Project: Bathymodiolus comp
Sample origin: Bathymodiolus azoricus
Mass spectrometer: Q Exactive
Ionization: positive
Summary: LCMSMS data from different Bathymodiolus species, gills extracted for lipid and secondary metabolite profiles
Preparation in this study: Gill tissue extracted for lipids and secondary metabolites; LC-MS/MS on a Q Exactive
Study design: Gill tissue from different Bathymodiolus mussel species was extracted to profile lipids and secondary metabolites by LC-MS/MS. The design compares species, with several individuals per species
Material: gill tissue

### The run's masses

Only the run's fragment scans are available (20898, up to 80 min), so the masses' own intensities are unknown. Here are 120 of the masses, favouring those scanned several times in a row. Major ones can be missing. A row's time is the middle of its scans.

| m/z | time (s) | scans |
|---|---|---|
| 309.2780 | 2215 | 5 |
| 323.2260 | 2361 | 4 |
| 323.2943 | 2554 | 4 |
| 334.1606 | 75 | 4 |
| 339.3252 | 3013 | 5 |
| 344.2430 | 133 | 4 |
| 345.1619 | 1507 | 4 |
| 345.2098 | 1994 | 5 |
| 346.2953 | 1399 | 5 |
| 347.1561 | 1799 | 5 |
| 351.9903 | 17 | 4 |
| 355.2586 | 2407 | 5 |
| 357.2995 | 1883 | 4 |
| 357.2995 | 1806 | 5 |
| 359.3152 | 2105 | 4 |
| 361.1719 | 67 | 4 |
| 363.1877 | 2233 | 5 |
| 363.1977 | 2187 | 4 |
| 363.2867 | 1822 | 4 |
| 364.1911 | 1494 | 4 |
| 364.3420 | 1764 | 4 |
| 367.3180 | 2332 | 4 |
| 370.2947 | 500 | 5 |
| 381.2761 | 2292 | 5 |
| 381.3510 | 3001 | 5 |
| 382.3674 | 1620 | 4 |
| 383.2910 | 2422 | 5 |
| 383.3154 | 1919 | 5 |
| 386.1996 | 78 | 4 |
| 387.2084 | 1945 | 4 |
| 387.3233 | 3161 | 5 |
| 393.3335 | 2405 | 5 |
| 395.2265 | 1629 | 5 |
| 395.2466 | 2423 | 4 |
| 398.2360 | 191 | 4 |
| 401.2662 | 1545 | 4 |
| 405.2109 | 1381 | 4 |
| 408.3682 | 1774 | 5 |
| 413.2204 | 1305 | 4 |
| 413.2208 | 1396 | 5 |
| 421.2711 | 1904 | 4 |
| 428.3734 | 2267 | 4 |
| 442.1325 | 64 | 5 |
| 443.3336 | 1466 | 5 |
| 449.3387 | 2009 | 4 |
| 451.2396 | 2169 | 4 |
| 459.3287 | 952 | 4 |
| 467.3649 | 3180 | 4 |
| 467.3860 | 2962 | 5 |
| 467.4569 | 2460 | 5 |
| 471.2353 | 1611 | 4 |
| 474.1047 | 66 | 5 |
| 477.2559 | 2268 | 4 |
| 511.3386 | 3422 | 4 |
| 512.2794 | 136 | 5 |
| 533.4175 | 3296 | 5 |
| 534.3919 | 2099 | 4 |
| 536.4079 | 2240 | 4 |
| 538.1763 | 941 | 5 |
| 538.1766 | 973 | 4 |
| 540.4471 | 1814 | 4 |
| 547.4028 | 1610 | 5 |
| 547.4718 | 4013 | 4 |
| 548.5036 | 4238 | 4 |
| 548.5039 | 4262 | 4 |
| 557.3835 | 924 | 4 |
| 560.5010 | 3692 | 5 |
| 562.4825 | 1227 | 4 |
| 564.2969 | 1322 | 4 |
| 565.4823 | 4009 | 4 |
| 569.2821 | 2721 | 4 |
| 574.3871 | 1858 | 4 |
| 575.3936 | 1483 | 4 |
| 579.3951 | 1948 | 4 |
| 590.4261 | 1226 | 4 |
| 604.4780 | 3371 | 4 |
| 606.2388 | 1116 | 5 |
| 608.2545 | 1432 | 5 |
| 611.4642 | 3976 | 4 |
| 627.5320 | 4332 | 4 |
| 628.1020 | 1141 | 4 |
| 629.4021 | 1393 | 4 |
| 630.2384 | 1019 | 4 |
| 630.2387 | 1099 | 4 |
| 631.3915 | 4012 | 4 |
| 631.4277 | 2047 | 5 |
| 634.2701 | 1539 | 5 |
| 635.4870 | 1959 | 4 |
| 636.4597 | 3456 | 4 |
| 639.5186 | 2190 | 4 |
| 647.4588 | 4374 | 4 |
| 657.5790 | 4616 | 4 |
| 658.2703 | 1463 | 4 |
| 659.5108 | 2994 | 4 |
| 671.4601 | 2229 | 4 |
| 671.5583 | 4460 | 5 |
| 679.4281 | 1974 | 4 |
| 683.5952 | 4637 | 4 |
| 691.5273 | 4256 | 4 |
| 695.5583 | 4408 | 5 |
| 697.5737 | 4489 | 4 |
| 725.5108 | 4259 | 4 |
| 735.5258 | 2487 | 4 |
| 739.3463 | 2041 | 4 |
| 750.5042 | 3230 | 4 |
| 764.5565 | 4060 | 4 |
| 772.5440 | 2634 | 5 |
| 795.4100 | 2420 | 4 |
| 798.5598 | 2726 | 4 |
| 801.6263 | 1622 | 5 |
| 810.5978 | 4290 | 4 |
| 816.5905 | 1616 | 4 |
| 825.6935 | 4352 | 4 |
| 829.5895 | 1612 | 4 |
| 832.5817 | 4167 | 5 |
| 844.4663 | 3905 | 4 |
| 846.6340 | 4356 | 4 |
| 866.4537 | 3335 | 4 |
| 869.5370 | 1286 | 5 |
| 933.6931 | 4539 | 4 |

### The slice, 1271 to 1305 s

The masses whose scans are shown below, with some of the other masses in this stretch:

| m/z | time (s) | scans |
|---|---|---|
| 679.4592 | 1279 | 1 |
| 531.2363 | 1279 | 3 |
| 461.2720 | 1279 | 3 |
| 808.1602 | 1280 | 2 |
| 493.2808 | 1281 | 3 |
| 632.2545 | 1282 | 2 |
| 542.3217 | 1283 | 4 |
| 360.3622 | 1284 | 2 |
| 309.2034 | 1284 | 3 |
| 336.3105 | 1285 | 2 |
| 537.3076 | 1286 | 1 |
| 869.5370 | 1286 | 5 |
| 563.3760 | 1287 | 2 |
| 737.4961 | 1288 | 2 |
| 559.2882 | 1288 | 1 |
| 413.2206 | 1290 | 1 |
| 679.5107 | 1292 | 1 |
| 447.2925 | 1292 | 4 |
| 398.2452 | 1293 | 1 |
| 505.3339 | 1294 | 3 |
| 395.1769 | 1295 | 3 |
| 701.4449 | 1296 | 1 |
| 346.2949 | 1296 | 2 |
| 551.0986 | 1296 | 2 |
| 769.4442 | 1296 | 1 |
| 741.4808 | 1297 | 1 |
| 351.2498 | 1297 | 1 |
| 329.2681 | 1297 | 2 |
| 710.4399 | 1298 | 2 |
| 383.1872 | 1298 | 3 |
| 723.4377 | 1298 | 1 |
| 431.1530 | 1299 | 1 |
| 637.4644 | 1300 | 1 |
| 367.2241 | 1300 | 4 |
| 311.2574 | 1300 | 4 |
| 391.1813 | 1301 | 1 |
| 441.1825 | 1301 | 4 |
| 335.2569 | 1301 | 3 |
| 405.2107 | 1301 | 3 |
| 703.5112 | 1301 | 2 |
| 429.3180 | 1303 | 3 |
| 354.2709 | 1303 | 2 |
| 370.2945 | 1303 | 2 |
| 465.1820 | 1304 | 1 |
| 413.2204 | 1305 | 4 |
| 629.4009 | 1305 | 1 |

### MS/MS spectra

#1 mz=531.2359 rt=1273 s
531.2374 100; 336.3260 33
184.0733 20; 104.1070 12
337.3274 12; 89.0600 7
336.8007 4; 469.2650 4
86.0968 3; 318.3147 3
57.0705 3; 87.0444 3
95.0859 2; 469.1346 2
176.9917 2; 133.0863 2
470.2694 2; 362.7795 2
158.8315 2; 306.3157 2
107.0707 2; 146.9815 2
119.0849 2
Low-mass fragments fit 133.0863 C6H13O3+, 107.0707 C4H11O3+, 104.1070 C5H14NO+, 95.0859 C7H11+, 89.0600 C4H9O2+, 87.0444 C4H7O2+, 86.0968 C5H12N+, 57.0705 C4H9+. Often a marker: 104.1070 (choline), 89.0600 (polyethylene glycol unit); isomers are possible.

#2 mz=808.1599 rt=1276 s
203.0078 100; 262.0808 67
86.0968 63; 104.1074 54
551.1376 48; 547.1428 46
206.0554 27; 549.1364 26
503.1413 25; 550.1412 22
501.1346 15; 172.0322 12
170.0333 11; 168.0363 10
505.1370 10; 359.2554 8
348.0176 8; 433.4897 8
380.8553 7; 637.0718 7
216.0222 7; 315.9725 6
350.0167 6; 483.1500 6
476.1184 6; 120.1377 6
Low-mass fragments fit 104.1074 C5H14NO+, 86.0968 C5H12N+. Often a marker: 104.1074 (choline), 86.0968 (leucine or isoleucine immonium); isomers are possible.

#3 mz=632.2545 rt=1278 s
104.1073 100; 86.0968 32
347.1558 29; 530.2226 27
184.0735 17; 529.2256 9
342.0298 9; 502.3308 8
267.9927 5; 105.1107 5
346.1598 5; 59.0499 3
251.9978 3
Low-mass fragments fit 104.1073 C5H14NO+, 86.0968 C5H12N+. Often a marker: 104.1073 (choline); isomers are possible.

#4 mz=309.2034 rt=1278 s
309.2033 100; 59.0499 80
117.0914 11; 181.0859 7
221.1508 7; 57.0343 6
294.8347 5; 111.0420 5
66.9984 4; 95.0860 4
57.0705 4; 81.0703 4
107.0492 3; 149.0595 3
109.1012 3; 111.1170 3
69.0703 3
[M+Na]+ of C16H30O4; best candidate, uncertain: 2,2,4-Trimethyl-1,3-pentadienol diisobutyrate, CC(C)C(=O)OCC(C)(C)C(OC(=O)C(C)C)C(C)C. (p = 0.51).
Ranked candidates for C16H30O4 [M+Na]+: 2,2,4-Trimethyl-1,3-pentadienol diisobutyrate, CC(C)C(=O)OCC(C)(C)C(OC(=O)C(C)C)C(C)C 0.51; other 0.49
Annotated peaks: 57.0343 = C3H5O+; 57.0705 = C4H9+; 59.0499 = C3H7O+; 81.0703 = C6H9+; 95.0860 = C7H11+; 107.0492 = C7H7O+; 111.0420 = C4H8NaO2+; 117.0914 = C6H13O2+; 221.1508 = C12H22NaO2+ loss of C4H8O2; 309.2033 = C16H30NaO4+ precursor

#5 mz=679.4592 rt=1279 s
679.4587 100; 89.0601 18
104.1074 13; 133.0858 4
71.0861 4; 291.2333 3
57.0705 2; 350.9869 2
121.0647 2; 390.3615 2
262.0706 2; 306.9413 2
Likely PPG (11), CC(O)COC(C)COC(C)COC(C)COC(C)COC(C)COC(C)COC(C)COC(C)COC(C)COC(C)CO (C33H68O12, [M+Na]+). (p = 0.85). Likely class: Organooxygen compounds. Another ion of the same compound would help confirm this.
Annotated peaks: 57.0705 = C4H9+; 71.0861 = C5H11+; 89.0601 = C4H9O2+; 121.0647 = C8H9O+; 133.0858 = C6H13O3+; 291.2333 = C19H31O2+; 679.4587 = C33H68NaO12+ precursor

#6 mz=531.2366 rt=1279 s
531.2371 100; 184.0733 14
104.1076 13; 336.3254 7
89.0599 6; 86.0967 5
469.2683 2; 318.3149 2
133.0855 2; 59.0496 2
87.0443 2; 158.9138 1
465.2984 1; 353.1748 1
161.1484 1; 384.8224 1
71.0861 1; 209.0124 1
Low-mass fragments fit 104.1076 C5H14NO+, 89.0599 C4H9O2+, 87.0443 C4H7O2+, 86.0967 C5H12N+, 71.0861 C5H11+, 59.0496 C3H7O+. Often a marker: 104.1076 (choline), 89.0599 (polyethylene glycol unit); isomers are possible.

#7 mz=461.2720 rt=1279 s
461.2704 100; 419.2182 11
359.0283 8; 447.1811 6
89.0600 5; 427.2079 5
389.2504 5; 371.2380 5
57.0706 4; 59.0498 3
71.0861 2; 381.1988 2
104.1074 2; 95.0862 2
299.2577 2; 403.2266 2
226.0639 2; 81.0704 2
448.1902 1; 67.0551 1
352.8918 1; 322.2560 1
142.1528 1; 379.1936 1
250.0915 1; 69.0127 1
Low-mass fragments fit 104.1074 C5H14NO+, 95.0862 C7H11+, 89.0600 C4H9O2+, 81.0704 C6H9+, 71.0861 C5H11+, 67.0551 C5H7+, 59.0498 C3H7O+, 57.0706 C4H9+. Often a marker: 104.1074 (choline), 89.0600 (polyethylene glycol unit); isomers are possible.

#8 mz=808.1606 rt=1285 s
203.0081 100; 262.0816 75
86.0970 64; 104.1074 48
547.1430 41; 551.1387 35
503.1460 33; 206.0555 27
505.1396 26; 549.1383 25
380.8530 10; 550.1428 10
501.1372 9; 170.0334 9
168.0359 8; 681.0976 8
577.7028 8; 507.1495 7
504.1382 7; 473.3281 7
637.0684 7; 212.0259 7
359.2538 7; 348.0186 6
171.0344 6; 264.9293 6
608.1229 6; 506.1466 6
Low-mass fragments fit 104.1074 C5H14NO+, 86.0970 C5H12N+. Often a marker: 104.1074 (choline), 86.0970 (leucine or isoleucine immonium); isomers are possible.

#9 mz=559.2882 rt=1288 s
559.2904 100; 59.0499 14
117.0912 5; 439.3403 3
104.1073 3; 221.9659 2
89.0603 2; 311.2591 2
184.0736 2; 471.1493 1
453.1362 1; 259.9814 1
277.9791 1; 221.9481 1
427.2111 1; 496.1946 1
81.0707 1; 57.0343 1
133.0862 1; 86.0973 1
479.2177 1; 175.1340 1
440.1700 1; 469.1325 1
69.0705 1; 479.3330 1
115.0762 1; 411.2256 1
Low-mass fragments fit 117.0912 C6H13O2+, 104.1073 C5H14NO+, 89.0603 C4H9O2+, 59.0499 C3H7O+. Often a marker: 104.1073 (choline); isomers are possible.

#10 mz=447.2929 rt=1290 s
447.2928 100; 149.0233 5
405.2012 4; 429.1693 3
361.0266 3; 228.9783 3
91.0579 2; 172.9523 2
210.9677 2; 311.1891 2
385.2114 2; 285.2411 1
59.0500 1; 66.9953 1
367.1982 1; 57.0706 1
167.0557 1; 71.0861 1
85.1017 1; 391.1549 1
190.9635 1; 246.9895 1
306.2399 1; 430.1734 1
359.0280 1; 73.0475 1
Ion formula probably C21H44NaO8+. Another ion of the same compound would help confirm this.

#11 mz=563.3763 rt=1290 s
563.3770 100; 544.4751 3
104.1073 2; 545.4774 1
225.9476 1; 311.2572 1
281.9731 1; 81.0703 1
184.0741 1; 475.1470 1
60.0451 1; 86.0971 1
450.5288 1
Low-mass fragments fit 104.1073 C5H14NO+, 86.0971 C5H12N+, 81.0703 C6H9+, 60.0451 C2H6NO+. Often a marker: 104.1073 (choline); isomers are possible.

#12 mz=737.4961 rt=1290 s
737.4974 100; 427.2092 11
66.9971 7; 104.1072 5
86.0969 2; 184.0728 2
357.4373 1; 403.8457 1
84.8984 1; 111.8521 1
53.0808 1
Low-mass fragments fit 104.1072 C5H14NO+, 86.0969 C5H12N+. Often a marker: 104.1072 (choline); isomers are possible.

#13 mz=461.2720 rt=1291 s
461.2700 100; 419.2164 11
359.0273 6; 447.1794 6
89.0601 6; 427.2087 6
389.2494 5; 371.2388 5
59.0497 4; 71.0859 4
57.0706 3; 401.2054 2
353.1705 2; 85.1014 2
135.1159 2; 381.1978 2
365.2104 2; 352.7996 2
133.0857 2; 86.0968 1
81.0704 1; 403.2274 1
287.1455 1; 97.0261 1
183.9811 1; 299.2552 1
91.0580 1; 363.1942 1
Low-mass fragments fit 89.0601 C4H9O2+, 86.0968 C5H12N+, 85.1014 C6H13+, 81.0704 C6H9+, 71.0859 C5H11+, 59.0497 C3H7O+, 57.0706 C4H9+. Often a marker: 89.0601 (polyethylene glycol unit); isomers are possible.

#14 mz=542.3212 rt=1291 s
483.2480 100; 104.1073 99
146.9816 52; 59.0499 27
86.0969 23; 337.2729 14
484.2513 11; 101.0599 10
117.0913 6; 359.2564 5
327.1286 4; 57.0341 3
Likely formula C26H50NO7P ([M+Na]+, ion C26H50NNaO7P+). (p = 0.96).
Annotated peaks: 59.0499 = C3H7O+; 86.0969 = C5H12N+; 101.0599 = C5H9O2+; 104.1073 = C5H14NO+; 117.0913 = C6H13O2+; 146.9816 = C2H5NaO4P+; 337.2729 = C19H38NaO3+; 359.2564 = C21H36NaO3+; 483.2480 = C23H41NaO7P+ loss of C3H9N

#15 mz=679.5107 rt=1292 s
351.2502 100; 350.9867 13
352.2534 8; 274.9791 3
Ion formula probably C38H72NaO8+. (p = 0.57).
Annotated peaks: 351.2502 = C19H36NaO4+

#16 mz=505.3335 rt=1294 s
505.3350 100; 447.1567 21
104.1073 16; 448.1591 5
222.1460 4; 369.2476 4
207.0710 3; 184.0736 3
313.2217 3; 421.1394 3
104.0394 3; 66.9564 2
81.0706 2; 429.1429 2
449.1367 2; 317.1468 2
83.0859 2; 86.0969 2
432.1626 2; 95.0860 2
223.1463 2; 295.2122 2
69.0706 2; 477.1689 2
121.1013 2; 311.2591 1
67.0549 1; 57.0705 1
Ion formula C24H50NaO9+; adduct and structure open. Another ion of the same compound would help confirm this.

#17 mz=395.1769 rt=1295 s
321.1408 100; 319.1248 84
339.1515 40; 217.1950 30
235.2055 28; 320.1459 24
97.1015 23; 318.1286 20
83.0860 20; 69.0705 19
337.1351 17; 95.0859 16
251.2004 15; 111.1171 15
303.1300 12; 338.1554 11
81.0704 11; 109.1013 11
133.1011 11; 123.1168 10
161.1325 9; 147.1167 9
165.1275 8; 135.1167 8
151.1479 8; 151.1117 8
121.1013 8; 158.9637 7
Mass differences fit C2H5NO2 to 320.1459. Low-mass fragments fit 161.1325 C12H17+, 151.1479 C11H19+, 147.1167 C11H15+, 135.1167 C10H15+, 133.1011 C10H13+, 123.1168 C9H15+, 121.1013 C9H13+, 111.1171 C8H15+, 109.1013 C8H13+, 97.1015 C7H13+, 95.0859 C7H11+, 83.0860 C6H11+, 81.0704 C6H9+, 69.0705 C5H9+. Ranked ion formulas (unconfirmed): C25H28ClO2+ 0.23.

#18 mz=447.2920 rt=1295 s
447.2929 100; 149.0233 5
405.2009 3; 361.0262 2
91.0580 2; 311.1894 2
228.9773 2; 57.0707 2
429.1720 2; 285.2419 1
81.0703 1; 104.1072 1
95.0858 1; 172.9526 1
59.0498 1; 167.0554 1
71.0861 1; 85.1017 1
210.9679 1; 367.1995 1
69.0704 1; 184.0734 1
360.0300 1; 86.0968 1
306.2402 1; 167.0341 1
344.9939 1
Low-mass fragments fit 104.1072 C5H14NO+, 95.0858 C7H11+, 86.0968 C5H12N+, 85.1017 C6H13+, 81.0703 C6H9+, 71.0861 C5H11+, 69.0704 C5H9+, 59.0498 C3H7O+, 57.0707 C4H9+. Often a marker: 104.1072 (choline); isomers are possible.

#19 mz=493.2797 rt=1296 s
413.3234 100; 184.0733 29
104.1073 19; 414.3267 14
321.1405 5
Mass differences fit SO3 to 413.3234. Low-mass fragments fit 104.1073 C5H14NO+. Often a marker: 104.1073 (choline); isomers are possible.

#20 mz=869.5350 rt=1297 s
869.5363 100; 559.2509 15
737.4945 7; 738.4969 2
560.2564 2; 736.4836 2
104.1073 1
Mass differences fit C5H8O4 to 737.4945. Low-mass fragments fit 104.1073 C5H14NO+.

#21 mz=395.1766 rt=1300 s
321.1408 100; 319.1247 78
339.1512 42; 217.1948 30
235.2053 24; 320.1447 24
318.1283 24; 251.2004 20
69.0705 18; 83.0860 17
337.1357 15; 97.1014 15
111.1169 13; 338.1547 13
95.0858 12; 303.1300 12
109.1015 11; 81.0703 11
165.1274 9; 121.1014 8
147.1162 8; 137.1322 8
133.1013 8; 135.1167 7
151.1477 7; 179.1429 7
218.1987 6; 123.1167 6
Mass differences fit C2H5NO2 to 320.1447. Low-mass fragments fit 137.1322 C10H17+, 135.1167 C10H15+, 133.1013 C10H13+, 123.1167 C9H15+, 121.1014 C9H13+, 111.1169 C8H15+, 109.1015 C8H13+, 97.1014 C7H13+, 95.0858 C7H11+, 83.0860 C6H11+, 81.0703 C6H9+, 69.0705 C5H9+.

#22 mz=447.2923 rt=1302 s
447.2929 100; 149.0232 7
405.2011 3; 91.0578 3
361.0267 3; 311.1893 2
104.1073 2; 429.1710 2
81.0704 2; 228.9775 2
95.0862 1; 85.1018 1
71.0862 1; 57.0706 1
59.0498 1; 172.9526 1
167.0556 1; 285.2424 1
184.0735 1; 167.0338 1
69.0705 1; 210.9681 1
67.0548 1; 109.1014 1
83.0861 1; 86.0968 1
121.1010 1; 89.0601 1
Low-mass fragments fit 121.1010 C9H13+, 109.1014 C8H13+, 104.1073 C5H14NO+, 95.0862 C7H11+, 89.0601 C4H9O2+, 86.0968 C5H12N+, 85.1018 C6H13+, 83.0861 C6H11+, 81.0704 C6H9+, 71.0862 C5H11+, 69.0705 C5H9+, 67.0548 C5H7+, 59.0498 C3H7O+, 57.0706 C4H9+. Often a marker: 104.1073 (choline); isomers are possible.

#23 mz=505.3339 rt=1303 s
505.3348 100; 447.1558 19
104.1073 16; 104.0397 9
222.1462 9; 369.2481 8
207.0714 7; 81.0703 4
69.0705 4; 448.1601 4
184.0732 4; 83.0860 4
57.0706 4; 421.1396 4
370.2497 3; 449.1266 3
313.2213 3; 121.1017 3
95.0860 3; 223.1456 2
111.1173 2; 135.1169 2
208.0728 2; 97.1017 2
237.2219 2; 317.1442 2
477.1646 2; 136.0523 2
Ion formula probably C24H50NaO9+. Another ion of the same compound would help confirm this.

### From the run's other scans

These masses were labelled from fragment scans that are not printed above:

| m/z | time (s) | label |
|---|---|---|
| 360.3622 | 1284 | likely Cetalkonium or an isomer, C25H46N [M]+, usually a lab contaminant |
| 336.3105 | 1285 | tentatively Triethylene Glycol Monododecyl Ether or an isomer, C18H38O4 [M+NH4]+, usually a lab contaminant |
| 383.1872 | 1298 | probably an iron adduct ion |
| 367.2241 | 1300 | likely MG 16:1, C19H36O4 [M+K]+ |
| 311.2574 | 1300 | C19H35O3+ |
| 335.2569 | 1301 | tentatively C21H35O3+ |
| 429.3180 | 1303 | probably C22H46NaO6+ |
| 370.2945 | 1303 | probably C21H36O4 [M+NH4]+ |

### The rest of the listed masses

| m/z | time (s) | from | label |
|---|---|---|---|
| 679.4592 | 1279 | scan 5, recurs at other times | likely PPG (11), C33H68O12 [M+Na]+, usually a lab contaminant (perhaps background, or a peak's tail) |
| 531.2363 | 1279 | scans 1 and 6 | not assigned |
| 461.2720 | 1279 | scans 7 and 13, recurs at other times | not assigned (perhaps background, or a peak's tail) |
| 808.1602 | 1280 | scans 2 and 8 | not assigned |
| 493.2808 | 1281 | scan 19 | not assigned |
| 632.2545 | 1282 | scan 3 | not assigned |
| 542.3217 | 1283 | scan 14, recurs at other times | probably C26H50NO7P [M+Na]+ (perhaps background, or a peak's tail) |
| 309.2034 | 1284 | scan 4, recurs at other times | tentatively 2,2,4-Trimethyl-1,3-pentadienol diisobutyrate, C16H30O4 [M+Na]+, usually a lab contaminant (perhaps background, or a peak's tail) |
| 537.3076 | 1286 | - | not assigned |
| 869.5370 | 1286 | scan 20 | not assigned |
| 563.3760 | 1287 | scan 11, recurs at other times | not assigned (perhaps background, or a peak's tail) |
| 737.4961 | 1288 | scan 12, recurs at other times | not assigned (perhaps background, or a peak's tail) |
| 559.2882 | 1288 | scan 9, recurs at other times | not assigned (perhaps background, or a peak's tail) |
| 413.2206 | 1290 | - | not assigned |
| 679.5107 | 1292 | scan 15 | tentatively C38H72NaO8+ |
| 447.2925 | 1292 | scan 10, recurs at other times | tentatively C21H44NaO8+ (perhaps background, or a peak's tail) |
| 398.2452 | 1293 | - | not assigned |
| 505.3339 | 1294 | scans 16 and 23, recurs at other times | probably C24H50NaO9+ (perhaps background, or a peak's tail) |
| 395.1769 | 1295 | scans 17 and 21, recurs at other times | not assigned (perhaps background, or a peak's tail) |
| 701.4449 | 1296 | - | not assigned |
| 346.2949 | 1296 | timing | probably [M+NH4]+ of the molecule that gives 367.2241 (likely MG 16:1) |
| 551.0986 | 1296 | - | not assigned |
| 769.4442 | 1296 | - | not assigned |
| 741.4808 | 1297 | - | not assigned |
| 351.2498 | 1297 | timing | probably [M+Na]+ of the molecule that gives 367.2241 (likely MG 16:1) |
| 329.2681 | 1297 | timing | probably [M+H]+ of the molecule that gives 367.2241 (likely MG 16:1) |
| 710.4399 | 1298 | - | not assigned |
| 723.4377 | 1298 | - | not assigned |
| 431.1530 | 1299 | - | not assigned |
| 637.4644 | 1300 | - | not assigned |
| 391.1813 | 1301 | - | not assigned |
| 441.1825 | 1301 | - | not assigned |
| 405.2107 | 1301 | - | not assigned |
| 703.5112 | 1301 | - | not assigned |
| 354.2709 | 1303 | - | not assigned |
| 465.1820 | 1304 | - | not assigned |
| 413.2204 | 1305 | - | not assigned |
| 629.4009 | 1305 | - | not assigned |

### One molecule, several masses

- At 1300 s, 4 masses probably come from one molecule, likely MG 16:1 (C19H36O4): 367.2241 [M+K]+, 329.2681 [M+H]+, 351.2498 [M+Na]+ and 346.2949 [M+NH4]+.